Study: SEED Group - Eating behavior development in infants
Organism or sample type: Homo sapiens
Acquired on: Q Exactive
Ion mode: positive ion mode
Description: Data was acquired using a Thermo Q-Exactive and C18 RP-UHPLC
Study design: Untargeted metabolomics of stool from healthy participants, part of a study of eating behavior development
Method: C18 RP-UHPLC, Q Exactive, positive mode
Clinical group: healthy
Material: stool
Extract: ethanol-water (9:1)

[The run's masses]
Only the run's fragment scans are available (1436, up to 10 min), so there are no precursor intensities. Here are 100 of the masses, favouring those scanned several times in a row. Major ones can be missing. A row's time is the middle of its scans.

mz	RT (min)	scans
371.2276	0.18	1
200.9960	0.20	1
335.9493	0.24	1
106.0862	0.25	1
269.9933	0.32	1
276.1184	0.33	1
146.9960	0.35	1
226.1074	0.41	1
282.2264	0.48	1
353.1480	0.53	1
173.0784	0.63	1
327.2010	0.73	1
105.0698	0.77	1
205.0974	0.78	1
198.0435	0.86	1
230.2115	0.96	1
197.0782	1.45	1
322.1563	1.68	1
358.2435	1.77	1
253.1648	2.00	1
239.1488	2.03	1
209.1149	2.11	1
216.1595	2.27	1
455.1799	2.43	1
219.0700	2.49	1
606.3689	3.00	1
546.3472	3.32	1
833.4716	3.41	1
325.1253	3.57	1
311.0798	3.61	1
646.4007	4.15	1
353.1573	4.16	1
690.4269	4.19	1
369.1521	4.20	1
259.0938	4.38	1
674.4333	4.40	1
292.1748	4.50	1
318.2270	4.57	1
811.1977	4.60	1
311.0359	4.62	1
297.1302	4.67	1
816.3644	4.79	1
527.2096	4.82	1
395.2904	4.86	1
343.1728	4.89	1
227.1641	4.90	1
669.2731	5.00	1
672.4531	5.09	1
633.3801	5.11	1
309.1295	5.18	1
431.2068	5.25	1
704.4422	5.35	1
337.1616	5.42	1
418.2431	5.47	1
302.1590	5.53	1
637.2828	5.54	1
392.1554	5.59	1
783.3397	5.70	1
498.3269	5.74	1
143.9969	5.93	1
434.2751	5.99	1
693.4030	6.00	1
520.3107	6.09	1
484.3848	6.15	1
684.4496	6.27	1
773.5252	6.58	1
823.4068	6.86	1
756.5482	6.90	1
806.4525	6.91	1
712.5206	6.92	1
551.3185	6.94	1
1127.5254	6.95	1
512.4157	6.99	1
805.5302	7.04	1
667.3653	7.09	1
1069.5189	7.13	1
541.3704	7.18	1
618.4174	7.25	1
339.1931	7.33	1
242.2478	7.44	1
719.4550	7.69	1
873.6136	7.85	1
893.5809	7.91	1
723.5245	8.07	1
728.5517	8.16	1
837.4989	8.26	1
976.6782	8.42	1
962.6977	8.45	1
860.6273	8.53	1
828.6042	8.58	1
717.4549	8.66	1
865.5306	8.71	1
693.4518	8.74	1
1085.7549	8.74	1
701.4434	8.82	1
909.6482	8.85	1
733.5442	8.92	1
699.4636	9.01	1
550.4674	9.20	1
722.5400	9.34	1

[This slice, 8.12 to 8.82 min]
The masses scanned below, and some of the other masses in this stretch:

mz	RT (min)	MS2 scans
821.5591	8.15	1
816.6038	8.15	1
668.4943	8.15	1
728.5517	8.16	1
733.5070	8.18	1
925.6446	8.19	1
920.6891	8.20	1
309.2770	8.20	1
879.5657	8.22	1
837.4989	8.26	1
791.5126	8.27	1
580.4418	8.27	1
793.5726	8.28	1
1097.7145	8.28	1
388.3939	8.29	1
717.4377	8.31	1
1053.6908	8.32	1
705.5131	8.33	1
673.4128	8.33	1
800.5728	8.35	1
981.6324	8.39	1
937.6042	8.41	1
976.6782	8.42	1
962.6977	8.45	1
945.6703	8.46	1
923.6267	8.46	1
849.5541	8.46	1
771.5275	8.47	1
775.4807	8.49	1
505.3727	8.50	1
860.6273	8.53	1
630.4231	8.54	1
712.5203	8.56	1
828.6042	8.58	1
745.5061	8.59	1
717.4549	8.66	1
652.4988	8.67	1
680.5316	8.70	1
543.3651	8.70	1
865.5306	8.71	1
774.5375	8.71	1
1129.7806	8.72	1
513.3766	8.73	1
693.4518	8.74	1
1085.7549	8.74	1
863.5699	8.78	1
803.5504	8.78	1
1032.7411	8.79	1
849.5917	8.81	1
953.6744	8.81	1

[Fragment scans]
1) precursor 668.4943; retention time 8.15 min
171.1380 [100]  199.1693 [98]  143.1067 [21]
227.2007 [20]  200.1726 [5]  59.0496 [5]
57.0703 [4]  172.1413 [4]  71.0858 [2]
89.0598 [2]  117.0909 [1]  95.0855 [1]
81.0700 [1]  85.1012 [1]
Tentatively CCCCCCCCCC(=O)OCCOCCOCCOCCOCCOCCOCCOCCOC(=O)CCCCCCC (C34H66O11, [M+NH4]+). Estimated probability 0.52.
Ranked candidates for C34H66O11 [M+NH4]+:
CCCCCCCCCC(=O)OCCOCCOCCOCCOCCOCCOCCOCCOC(=O)CCCCCCC (52%)
CCCCCCCCCC(=O)OCCOCCOCCOCCOCCOCCOCCOCCOC(=O)C(CC)CCCC (18%)
none of these (30%)
Annotated peaks:
57.0703: C4H9+
59.0496: C3H7O+
143.1067: C8H15O2+
171.1380: C10H19O2+
199.1693: C12H23O2+
227.2007: C14H27O2+

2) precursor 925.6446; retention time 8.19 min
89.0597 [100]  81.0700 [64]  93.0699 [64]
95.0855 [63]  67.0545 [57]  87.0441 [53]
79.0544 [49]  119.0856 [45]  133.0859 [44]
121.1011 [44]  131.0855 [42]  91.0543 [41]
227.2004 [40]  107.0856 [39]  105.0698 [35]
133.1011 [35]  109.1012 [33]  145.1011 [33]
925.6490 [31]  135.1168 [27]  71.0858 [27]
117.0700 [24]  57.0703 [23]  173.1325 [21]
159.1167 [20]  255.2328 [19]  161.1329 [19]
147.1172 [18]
Tentatively CCCCCCCCCCCCCCCCOCCOCCOCCOCCOCCOCCOCCOCCOCCOCCOCCOCCOCCOCCOCCO or a related isomer (C46H94O16, [M+Na]+). Estimated probability 0.50. Class: Organooxygen compounds. This ion alone may not settle the call.
Annotated peaks:
57.0703: C4H9+
67.0545: C5H7+
71.0858: C5H11+
79.0544: C6H7+
81.0700: C6H9+
87.0441: C4H7O2+
89.0597: C4H9O2+
91.0543: C7H7+
93.0699: C7H9+
95.0855: C7H11+
105.0698: C8H9+
107.0856: C8H11+
109.1012: C8H13+
117.0700: C9H9+
119.0856: C9H11+
121.1011: C9H13+
131.0855: C10H11+
135.1168: C10H15+
145.1011: C11H13+
147.1172: C11H15+
159.1167: C12H15+
161.1329: C12H17+
173.1325: C13H17+
227.2004: C14H27O2+
255.2328: C16H31O2+
925.6490: precursor

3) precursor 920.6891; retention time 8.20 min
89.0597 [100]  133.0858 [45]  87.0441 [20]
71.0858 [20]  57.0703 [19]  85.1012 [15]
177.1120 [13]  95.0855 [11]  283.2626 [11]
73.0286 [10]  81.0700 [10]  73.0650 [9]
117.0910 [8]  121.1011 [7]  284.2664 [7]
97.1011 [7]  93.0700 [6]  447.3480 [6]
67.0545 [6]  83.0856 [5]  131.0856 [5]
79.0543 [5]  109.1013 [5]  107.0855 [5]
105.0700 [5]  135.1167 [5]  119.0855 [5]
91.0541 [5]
Comes out with scan 2, and the two masses fit one molecule, C46H94O16, as [M+Na]+ there and [M+NH4]+ here. Tentatively CCCCCCCCCCCCCCCCOCCOCCOCCOCCOCCOCCOCCOCCOCCOCCOCCOCCOCCOCCOCCO or a related isomer (C46H94O16, [M+NH4]+). Estimated probability 0.51. Class: Organooxygen compounds. This scan alone may not settle the call.
Ranked candidates for C46H94O16 [M+NH4]+:
CCCCCCCCCCCCCCCCOCCOCCOCCOCCOCCOCCOCCOCCOCCOCCOCCOCCOCCOCCOCCO (30%)
none of these (70%)
Annotated peaks:
57.0703: C4H9+
67.0545: C5H7+
71.0858: C5H11+
73.0286: C3H5O2+
73.0650: C4H9O+
79.0543: C6H7+
81.0700: C6H9+
83.0856: C6H11+
85.1012: C6H13+
87.0441: C4H7O2+
89.0597: C4H9O2+
91.0541: C7H7+
93.0700: C7H9+
95.0855: C7H11+
97.1011: C7H13+
105.0700: C8H9+
107.0855: C8H11+
109.1013: C8H13+
117.0910: C6H13O2+
119.0855: C9H11+
121.1011: C9H13+
131.0856: C10H11+
135.1167: C10H15+
177.1120: C8H17O4+
283.2626: C18H35O2+
447.3480: C28H47O4+

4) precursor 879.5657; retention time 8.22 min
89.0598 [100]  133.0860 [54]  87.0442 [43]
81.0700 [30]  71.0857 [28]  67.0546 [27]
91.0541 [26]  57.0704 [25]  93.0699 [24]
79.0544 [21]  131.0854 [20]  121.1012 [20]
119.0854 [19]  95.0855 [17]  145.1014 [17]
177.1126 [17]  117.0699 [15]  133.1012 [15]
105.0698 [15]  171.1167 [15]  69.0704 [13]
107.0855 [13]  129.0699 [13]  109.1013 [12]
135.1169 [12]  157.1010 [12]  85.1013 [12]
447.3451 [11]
Small ions: 171.1167 C13H15+, 157.1010 C12H13+, 145.1014 C11H13+, 135.1169 C10H15+, 131.0854 C10H11+, 129.0699 C10H9+, 121.1012 C9H13+, 119.0854 C9H11+, 117.0699 C9H9+, 109.1013 C8H13+, 107.0855 C8H11+, 105.0698 C8H9+, 95.0855 C7H11+, 93.0699 C7H9+, 91.0541 C7H7+, 89.0598 C4H9O2+, 87.0442 C4H7O2+, 85.1013 C6H13+, 81.0700 C6H9+, 79.0544 C6H7+, 71.0857 C5H11+, 69.0704 C5H9+, 67.0546 C5H7+, 57.0704 C4H9+. Often a marker: 91.0541 (benzyl or tropylium), 89.0598 (polyethylene glycol unit); isomers are possible.

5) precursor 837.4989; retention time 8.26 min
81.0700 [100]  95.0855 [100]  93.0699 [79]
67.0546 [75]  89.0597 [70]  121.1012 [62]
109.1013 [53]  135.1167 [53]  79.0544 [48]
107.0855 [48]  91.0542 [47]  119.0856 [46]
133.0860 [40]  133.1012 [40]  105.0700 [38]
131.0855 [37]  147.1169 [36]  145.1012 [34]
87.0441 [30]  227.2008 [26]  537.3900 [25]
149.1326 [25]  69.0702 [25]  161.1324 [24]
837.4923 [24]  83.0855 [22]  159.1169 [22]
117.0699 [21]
Small ions: 161.1324 C12H17+, 159.1169 C12H15+, 149.1326 C11H17+, 147.1169 C11H15+, 145.1012 C11H13+, 135.1167 C10H15+, 131.0855 C10H11+, 121.1012 C9H13+, 119.0856 C9H11+, 117.0699 C9H9+, 109.1013 C8H13+, 107.0855 C8H11+, 105.0700 C8H9+, 95.0855 C7H11+, 93.0699 C7H9+, 91.0542 C7H7+, 89.0597 C4H9O2+, 87.0441 C4H7O2+, 83.0855 C6H11+, 81.0700 C6H9+, 79.0544 C6H7+, 69.0702 C5H9+, 67.0546 C5H7+. Often a marker: 91.0542 (benzyl or tropylium), 89.0597 (polyethylene glycol unit); isomers are possible.

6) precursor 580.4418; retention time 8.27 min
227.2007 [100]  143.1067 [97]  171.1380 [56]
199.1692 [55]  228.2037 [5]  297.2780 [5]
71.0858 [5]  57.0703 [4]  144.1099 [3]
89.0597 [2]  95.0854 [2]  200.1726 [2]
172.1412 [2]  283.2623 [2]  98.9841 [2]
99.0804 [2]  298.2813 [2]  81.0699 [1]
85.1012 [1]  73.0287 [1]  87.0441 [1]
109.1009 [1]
Likely CCCCCCCCCCCC(=O)OCCOCCOCCOCCOCCOCCOC(=O)CCCCC or a close isomer (C30H58O9, [M+NH4]+). Estimated probability 0.73. Class: Glycerolipids.
Annotated peaks:
71.0858: C5H11+
143.1067: C8H15O2+
171.1380: C10H19O2+
199.1692: C12H23O2+
227.2007: C14H27O2+
297.2780: C19H37O2+

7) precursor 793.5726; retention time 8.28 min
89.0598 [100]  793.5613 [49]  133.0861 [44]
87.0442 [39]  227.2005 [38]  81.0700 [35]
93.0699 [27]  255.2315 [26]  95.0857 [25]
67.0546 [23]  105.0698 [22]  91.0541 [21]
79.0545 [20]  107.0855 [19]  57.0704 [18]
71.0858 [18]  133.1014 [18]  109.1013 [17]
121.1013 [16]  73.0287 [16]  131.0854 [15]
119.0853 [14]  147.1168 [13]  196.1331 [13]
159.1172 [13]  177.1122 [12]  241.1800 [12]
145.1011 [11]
Small ions: 159.1172 C12H15+, 147.1168 C11H15+, 145.1011 C11H13+, 131.0854 C10H11+, 121.1013 C9H13+, 119.0853 C9H11+, 109.1013 C8H13+, 107.0855 C8H11+, 105.0698 C8H9+, 95.0857 C7H11+, 93.0699 C7H9+, 91.0541 C7H7+, 89.0598 C4H9O2+, 87.0442 C4H7O2+, 81.0700 C6H9+, 79.0545 C6H7+, 73.0287 C3H5O2+, 71.0858 C5H11+, 67.0546 C5H7+, 57.0704 C4H9+. Often a marker: 91.0541 (benzyl or tropylium), 89.0598 (polyethylene glycol unit); isomers are possible.

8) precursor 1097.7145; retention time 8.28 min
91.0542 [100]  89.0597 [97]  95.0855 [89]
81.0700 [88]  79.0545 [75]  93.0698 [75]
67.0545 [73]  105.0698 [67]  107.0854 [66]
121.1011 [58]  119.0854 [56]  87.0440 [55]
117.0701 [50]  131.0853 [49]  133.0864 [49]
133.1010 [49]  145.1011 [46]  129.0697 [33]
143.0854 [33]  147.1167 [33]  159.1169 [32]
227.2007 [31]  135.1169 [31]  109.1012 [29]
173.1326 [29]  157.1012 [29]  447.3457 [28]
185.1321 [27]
Small ions: 173.1326 C13H17+, 159.1169 C12H15+, 157.1012 C12H13+, 147.1167 C11H15+, 145.1011 C11H13+, 143.0854 C11H11+, 135.1169 C10H15+, 131.0853 C10H11+, 129.0697 C10H9+, 121.1011 C9H13+, 119.0854 C9H11+, 117.0701 C9H9+, 109.1012 C8H13+, 107.0854 C8H11+, 105.0698 C8H9+, 95.0855 C7H11+, 93.0698 C7H9+, 91.0542 C7H7+, 89.0597 C4H9O2+, 87.0440 C4H7O2+, 81.0700 C6H9+, 79.0545 C6H7+, 67.0545 C5H7+. Often a marker: 91.0542 (benzyl or tropylium), 89.0597 (polyethylene glycol unit); isomers are possible.

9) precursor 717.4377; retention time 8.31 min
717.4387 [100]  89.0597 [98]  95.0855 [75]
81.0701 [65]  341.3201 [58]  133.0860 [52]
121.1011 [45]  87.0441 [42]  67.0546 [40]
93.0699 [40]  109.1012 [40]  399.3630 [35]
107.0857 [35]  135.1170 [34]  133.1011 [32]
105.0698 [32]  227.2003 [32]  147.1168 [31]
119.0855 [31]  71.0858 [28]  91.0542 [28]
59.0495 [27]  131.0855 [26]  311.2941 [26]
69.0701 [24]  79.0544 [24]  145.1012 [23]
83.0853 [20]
Small ions: 147.1168 C11H15+, 145.1012 C11H13+, 135.1170 C10H15+, 131.0855 C10H11+, 121.1011 C9H13+, 119.0855 C9H11+, 109.1012 C8H13+, 107.0857 C8H11+, 105.0698 C8H9+, 95.0855 C7H11+, 93.0699 C7H9+, 91.0542 C7H7+, 89.0597 C4H9O2+, 87.0441 C4H7O2+, 83.0853 C6H11+, 81.0701 C6H9+, 79.0544 C6H7+, 71.0858 C5H11+, 69.0701 C5H9+, 67.0546 C5H7+, 59.0495 C3H7O+. Often a marker: 91.0542 (benzyl or tropylium), 89.0597 (polyethylene glycol unit); isomers are possible.

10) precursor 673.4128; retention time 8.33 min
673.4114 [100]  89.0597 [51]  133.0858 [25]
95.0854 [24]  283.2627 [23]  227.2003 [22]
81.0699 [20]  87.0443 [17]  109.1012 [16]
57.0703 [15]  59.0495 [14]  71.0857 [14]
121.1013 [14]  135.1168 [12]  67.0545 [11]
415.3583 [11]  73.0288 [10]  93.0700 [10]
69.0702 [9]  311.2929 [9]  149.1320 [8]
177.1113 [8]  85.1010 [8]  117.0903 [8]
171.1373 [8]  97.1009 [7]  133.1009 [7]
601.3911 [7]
Small ions: 149.1320 C11H17+, 135.1168 C10H15+, 121.1013 C9H13+, 109.1012 C8H13+, 97.1009 C7H13+, 95.0854 C7H11+, 93.0700 C7H9+, 89.0597 C4H9O2+, 87.0443 C4H7O2+, 85.1010 C6H13+, 81.0699 C6H9+, 73.0288 C3H5O2+, 71.0857 C5H11+, 69.0702 C5H9+, 67.0545 C5H7+, 59.0495 C3H7O+, 57.0703 C4H9+. Often a marker: 89.0597 (polyethylene glycol unit); isomers are possible. Tentative formulas, best first: C35H61O12+, score 0.18.

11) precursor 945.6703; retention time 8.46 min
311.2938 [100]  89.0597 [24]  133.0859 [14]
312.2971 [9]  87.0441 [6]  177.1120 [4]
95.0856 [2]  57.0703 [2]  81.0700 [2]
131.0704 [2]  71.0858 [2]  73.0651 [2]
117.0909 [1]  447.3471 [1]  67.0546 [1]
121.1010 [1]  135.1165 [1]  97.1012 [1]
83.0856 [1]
Ion formula probably C48H97O17+. Estimated probability 0.80.
Annotated peaks:
87.0441: C4H7O2+
89.0597: C4H9O2+
311.2938: C20H39O2+

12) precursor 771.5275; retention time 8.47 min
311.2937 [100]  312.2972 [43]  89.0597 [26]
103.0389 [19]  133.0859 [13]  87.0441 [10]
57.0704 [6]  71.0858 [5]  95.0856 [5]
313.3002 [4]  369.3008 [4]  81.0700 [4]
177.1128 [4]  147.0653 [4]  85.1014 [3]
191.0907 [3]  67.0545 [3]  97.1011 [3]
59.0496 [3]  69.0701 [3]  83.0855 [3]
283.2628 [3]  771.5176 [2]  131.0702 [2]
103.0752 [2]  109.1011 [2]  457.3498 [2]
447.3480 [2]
Small ions: 103.0389 C4H7O3+, 89.0597 C4H9O2+, 87.0441 C4H7O2+, 71.0858 C5H11+, 57.0704 C4H9+. Often a marker: 89.0597 (polyethylene glycol unit); isomers are possible.

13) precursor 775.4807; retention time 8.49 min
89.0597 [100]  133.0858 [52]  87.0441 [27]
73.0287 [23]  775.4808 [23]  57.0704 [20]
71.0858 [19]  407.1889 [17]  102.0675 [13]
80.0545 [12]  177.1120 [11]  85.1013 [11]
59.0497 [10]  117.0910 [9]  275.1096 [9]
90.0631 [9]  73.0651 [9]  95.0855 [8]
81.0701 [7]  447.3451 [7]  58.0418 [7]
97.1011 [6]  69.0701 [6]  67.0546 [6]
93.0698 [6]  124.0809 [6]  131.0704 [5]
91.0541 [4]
Small ions: 131.0704 C6H11O3+, 117.0910 C6H13O2+, 97.1011 C7H13+, 95.0855 C7H11+, 93.0698 C7H9+, 89.0597 C4H9O2+, 87.0441 C4H7O2+, 85.1013 C6H13+, 81.0701 C6H9+, 73.0651 C4H9O+, 73.0287 C3H5O2+, 71.0858 C5H11+, 69.0701 C5H9+, 67.0546 C5H7+, 59.0497 C3H7O+, 57.0704 C4H9+. Often a marker: 89.0597 (polyethylene glycol unit); isomers are possible.

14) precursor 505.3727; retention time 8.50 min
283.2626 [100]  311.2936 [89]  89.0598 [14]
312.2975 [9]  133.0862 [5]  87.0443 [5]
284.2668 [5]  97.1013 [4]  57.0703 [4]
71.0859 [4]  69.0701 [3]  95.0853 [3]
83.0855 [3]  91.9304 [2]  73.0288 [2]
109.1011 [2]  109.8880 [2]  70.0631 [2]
Tentative formulas, best first: C27H53O8+, score 0.77. Top candidate: [M+H]+ of C27H52O8. If C27H53O8+: fragment formulas: 311.2936 C20H39O2+, 283.2626 C18H35O2+, 97.1013 C7H13+, 87.0443 C4H7O2+, 57.0703 C4H9+.

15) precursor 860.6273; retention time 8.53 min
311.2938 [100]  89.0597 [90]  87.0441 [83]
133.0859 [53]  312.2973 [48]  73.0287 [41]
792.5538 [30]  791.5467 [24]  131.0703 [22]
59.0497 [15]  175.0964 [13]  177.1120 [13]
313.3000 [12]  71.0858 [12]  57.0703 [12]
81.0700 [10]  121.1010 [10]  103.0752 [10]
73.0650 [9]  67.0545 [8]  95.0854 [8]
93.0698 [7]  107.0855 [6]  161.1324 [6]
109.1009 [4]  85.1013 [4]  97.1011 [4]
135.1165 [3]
Small ions: 161.1324 C12H17+, 131.0703 C6H11O3+, 121.1010 C9H13+, 107.0855 C8H11+, 103.0752 C5H11O2+, 95.0854 C7H11+, 93.0698 C7H9+, 89.0597 C4H9O2+, 87.0441 C4H7O2+, 81.0700 C6H9+, 73.0650 C4H9O+, 73.0287 C3H5O2+, 71.0858 C5H11+, 67.0545 C5H7+, 59.0497 C3H7O+, 57.0703 C4H9+. Often a marker: 89.0597 (polyethylene glycol unit); isomers are possible.

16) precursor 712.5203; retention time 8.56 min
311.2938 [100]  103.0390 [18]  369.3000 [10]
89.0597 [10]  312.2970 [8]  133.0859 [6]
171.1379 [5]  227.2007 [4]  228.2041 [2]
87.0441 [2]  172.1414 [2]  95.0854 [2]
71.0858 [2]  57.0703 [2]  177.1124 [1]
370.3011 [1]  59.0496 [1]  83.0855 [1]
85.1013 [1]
Likely CCCCCCCCCCCCCCCCCC(=O)OCCOCCOCCOCCOCCOCCOCCOCCOCC(=O)O or a close isomer (C36H70O12, [M+NH4]+). Estimated probability 0.71. Class: Carboxylic acids and derivatives.
Annotated peaks:
89.0597: C4H9O2+
103.0390: C4H7O3+
171.1379: C10H19O2+
227.2007: C14H27O2+
311.2938: C20H39O2+
369.3000: C22H41O4+

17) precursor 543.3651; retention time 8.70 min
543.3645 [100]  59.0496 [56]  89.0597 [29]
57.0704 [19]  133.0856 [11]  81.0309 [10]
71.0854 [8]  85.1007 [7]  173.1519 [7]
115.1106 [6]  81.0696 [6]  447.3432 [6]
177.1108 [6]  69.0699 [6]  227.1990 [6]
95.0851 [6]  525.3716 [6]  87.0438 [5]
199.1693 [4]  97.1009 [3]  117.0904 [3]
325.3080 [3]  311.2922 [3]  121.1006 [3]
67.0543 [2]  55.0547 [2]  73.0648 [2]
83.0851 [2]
Small ions: 97.1009 C7H13+, 95.0851 C7H11+, 89.0597 C4H9O2+, 87.0438 C4H7O2+, 85.1007 C6H13+, 81.0696 C6H9+, 71.0854 C5H11+, 69.0699 C5H9+, 59.0496 C3H7O+, 57.0704 C4H9+. Often a marker: 89.0597 (polyethylene glycol unit); isomers are possible.

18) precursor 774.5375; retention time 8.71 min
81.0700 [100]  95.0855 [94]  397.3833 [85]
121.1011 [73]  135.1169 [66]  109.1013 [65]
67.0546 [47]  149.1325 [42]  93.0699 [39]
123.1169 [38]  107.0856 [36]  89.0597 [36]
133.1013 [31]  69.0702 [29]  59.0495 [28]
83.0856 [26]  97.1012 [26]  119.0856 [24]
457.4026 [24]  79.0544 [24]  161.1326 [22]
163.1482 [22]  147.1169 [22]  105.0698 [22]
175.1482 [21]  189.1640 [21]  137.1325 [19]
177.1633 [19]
Small ions: 163.1482 C12H19+, 161.1326 C12H17+, 149.1325 C11H17+, 147.1169 C11H15+, 137.1325 C10H17+, 135.1169 C10H15+, 123.1169 C9H15+, 121.1011 C9H13+, 119.0856 C9H11+, 109.1013 C8H13+, 107.0856 C8H11+, 105.0698 C8H9+, 97.1012 C7H13+, 95.0855 C7H11+, 93.0699 C7H9+, 89.0597 C4H9O2+, 83.0856 C6H11+, 81.0700 C6H9+, 79.0544 C6H7+, 69.0702 C5H9+, 67.0546 C5H7+, 59.0495 C3H7O+. Often a marker: 89.0597 (polyethylene glycol unit); isomers are possible.

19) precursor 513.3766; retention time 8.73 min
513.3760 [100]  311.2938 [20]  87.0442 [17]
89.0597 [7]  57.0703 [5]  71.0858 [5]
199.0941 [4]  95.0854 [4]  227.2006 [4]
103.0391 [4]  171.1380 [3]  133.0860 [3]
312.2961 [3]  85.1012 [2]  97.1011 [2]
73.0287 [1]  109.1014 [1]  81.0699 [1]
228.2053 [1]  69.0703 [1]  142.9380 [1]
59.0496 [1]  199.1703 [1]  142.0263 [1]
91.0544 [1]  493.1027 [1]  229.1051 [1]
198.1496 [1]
Ion formula probably C27H54NaO7+. This ion alone may not settle the call. Estimated probability 0.74.
Annotated peaks:
57.0703: C4H9+
59.0496: C3H7O+
69.0703: C5H9+
71.0858: C5H11+
73.0287: C3H5O2+
81.0699: C6H9+
85.1012: C6H13+
87.0442: C4H7O2+
91.0544: C7H7+
95.0854: C7H11+
97.1011: C7H13+
103.0391: C4H7O3+
109.1014: C8H13+
171.1380: C10H19O2+
199.0941: C8H16NaO4+
227.2006: C14H27O2+
229.1051: C9H18NaO5+
311.2938: C20H39O2+
513.3760: precursor

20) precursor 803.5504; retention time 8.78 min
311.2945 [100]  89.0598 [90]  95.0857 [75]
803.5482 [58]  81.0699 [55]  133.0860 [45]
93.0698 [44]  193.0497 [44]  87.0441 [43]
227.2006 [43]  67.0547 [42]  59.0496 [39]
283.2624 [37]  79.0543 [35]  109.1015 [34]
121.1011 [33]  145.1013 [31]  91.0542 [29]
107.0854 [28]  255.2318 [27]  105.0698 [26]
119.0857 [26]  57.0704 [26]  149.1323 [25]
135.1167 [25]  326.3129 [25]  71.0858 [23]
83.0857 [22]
Small ions: 149.1323 C11H17+, 145.1013 C11H13+, 135.1167 C10H15+, 121.1011 C9H13+, 119.0857 C9H11+, 109.1015 C8H13+, 107.0854 C8H11+, 105.0698 C8H9+, 95.0857 C7H11+, 93.0698 C7H9+, 91.0542 C7H7+, 89.0598 C4H9O2+, 87.0441 C4H7O2+, 83.0857 C6H11+, 81.0699 C6H9+, 79.0543 C6H7+, 71.0858 C5H11+, 67.0547 C5H7+, 59.0496 C3H7O+, 57.0704 C4H9+. Often a marker: 91.0542 (benzyl or tropylium), 89.0598 (polyethylene glycol unit); isomers are possible.

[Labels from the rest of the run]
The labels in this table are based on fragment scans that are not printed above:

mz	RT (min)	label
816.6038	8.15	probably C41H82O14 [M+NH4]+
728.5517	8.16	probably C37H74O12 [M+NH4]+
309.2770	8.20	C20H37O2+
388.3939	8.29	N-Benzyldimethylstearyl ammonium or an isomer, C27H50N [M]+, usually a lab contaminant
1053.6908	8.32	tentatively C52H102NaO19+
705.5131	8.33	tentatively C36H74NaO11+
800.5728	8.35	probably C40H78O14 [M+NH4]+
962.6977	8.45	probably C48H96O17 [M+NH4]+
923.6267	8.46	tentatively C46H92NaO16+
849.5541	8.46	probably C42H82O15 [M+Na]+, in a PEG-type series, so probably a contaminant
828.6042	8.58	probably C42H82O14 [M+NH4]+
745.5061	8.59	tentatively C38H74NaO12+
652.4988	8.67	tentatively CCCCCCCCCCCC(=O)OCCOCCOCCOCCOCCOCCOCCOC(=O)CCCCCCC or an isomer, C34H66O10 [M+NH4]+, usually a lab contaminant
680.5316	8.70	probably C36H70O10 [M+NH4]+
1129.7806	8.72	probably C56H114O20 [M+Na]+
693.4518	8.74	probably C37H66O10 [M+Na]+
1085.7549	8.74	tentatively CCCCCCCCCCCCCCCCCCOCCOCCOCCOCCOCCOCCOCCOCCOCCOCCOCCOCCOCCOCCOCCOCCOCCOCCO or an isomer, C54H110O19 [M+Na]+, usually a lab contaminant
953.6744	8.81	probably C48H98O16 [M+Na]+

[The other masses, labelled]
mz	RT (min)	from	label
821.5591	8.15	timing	probably [M+Na]+ of the molecule that gives 816.6038 (C41H82O14)
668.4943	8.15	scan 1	tentatively CCCCCCCCCC(=O)OCCOCCOCCOCCOCCOCCOCCOCCOC(=O)CCCCCCC, C34H66O11 [M+NH4]+, usually a lab contaminant
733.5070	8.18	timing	probably [M+Na]+ of the molecule that gives 728.5517 (C37H74O12)
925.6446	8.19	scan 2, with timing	probably [M+Na]+ of the molecule that gives 920.6891 (C46H94O16), usually a lab contaminant
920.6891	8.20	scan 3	tentatively CCCCCCCCCCCCCCCCOCCOCCOCCOCCOCCOCCOCCOCCOCCOCCOCCOCCOCCOCCOCCO or an isomer, C46H94O16 [M+NH4]+, usually a lab contaminant
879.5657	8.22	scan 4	no label
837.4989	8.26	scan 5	no label
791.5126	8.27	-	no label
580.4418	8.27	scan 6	likely CCCCCCCCCCCC(=O)OCCOCCOCCOCCOCCOCCOC(=O)CCCCC or an isomer, C30H58O9 [M+NH4]+, usually a lab contaminant
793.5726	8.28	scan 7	no label
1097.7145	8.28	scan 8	no label
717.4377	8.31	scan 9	no label
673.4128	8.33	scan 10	no label
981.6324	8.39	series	probably an ethoxylated polymer, in a series with steps of C2H4O
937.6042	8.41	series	probably an ethoxylated polymer, in a series with steps of C2H4O
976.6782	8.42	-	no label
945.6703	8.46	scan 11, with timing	probably [M+H]+ of the molecule that gives 962.6977 (C48H96O17)
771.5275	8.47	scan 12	no label
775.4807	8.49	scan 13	no label
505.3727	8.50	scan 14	no label
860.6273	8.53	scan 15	no label
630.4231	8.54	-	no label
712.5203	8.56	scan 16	likely CCCCCCCCCCCCCCCCCC(=O)OCCOCCOCCOCCOCCOCCOCCOCCOCC(=O)O or an isomer, C36H70O12 [M+NH4]+, usually a lab contaminant
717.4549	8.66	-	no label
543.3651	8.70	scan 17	no label
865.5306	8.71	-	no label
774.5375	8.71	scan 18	no label
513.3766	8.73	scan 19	tentatively C27H54NaO7+
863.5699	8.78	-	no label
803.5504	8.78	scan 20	no label
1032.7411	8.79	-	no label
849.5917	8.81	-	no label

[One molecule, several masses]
- At 8.15 min, 2 masses probably come from one molecule, C41H82O14: 816.6038 [M+NH4]+ and 821.5591 [M+Na]+.
- At 8.16 min, 2 masses probably come from one molecule, C37H74O12: 728.5517 [M+NH4]+ and 733.5070 [M+Na]+.
- At 8.20 min, 2 masses probably come from one molecule, tentatively CCCCCCCCCCCCCCCCOCCOCCOCCOCCOCCOCCOCCOCCOCCOCCOCCOCCOCCOCCOCCO or an isomer (C46H94O16), usually a lab contaminant: 920.6891 [M+NH4]+ and 925.6446 [M+Na]+.
- At 8.45 min, 2 masses probably come from one molecule, C48H96O17: 962.6977 [M+NH4]+ and 945.6703 [M+H]+.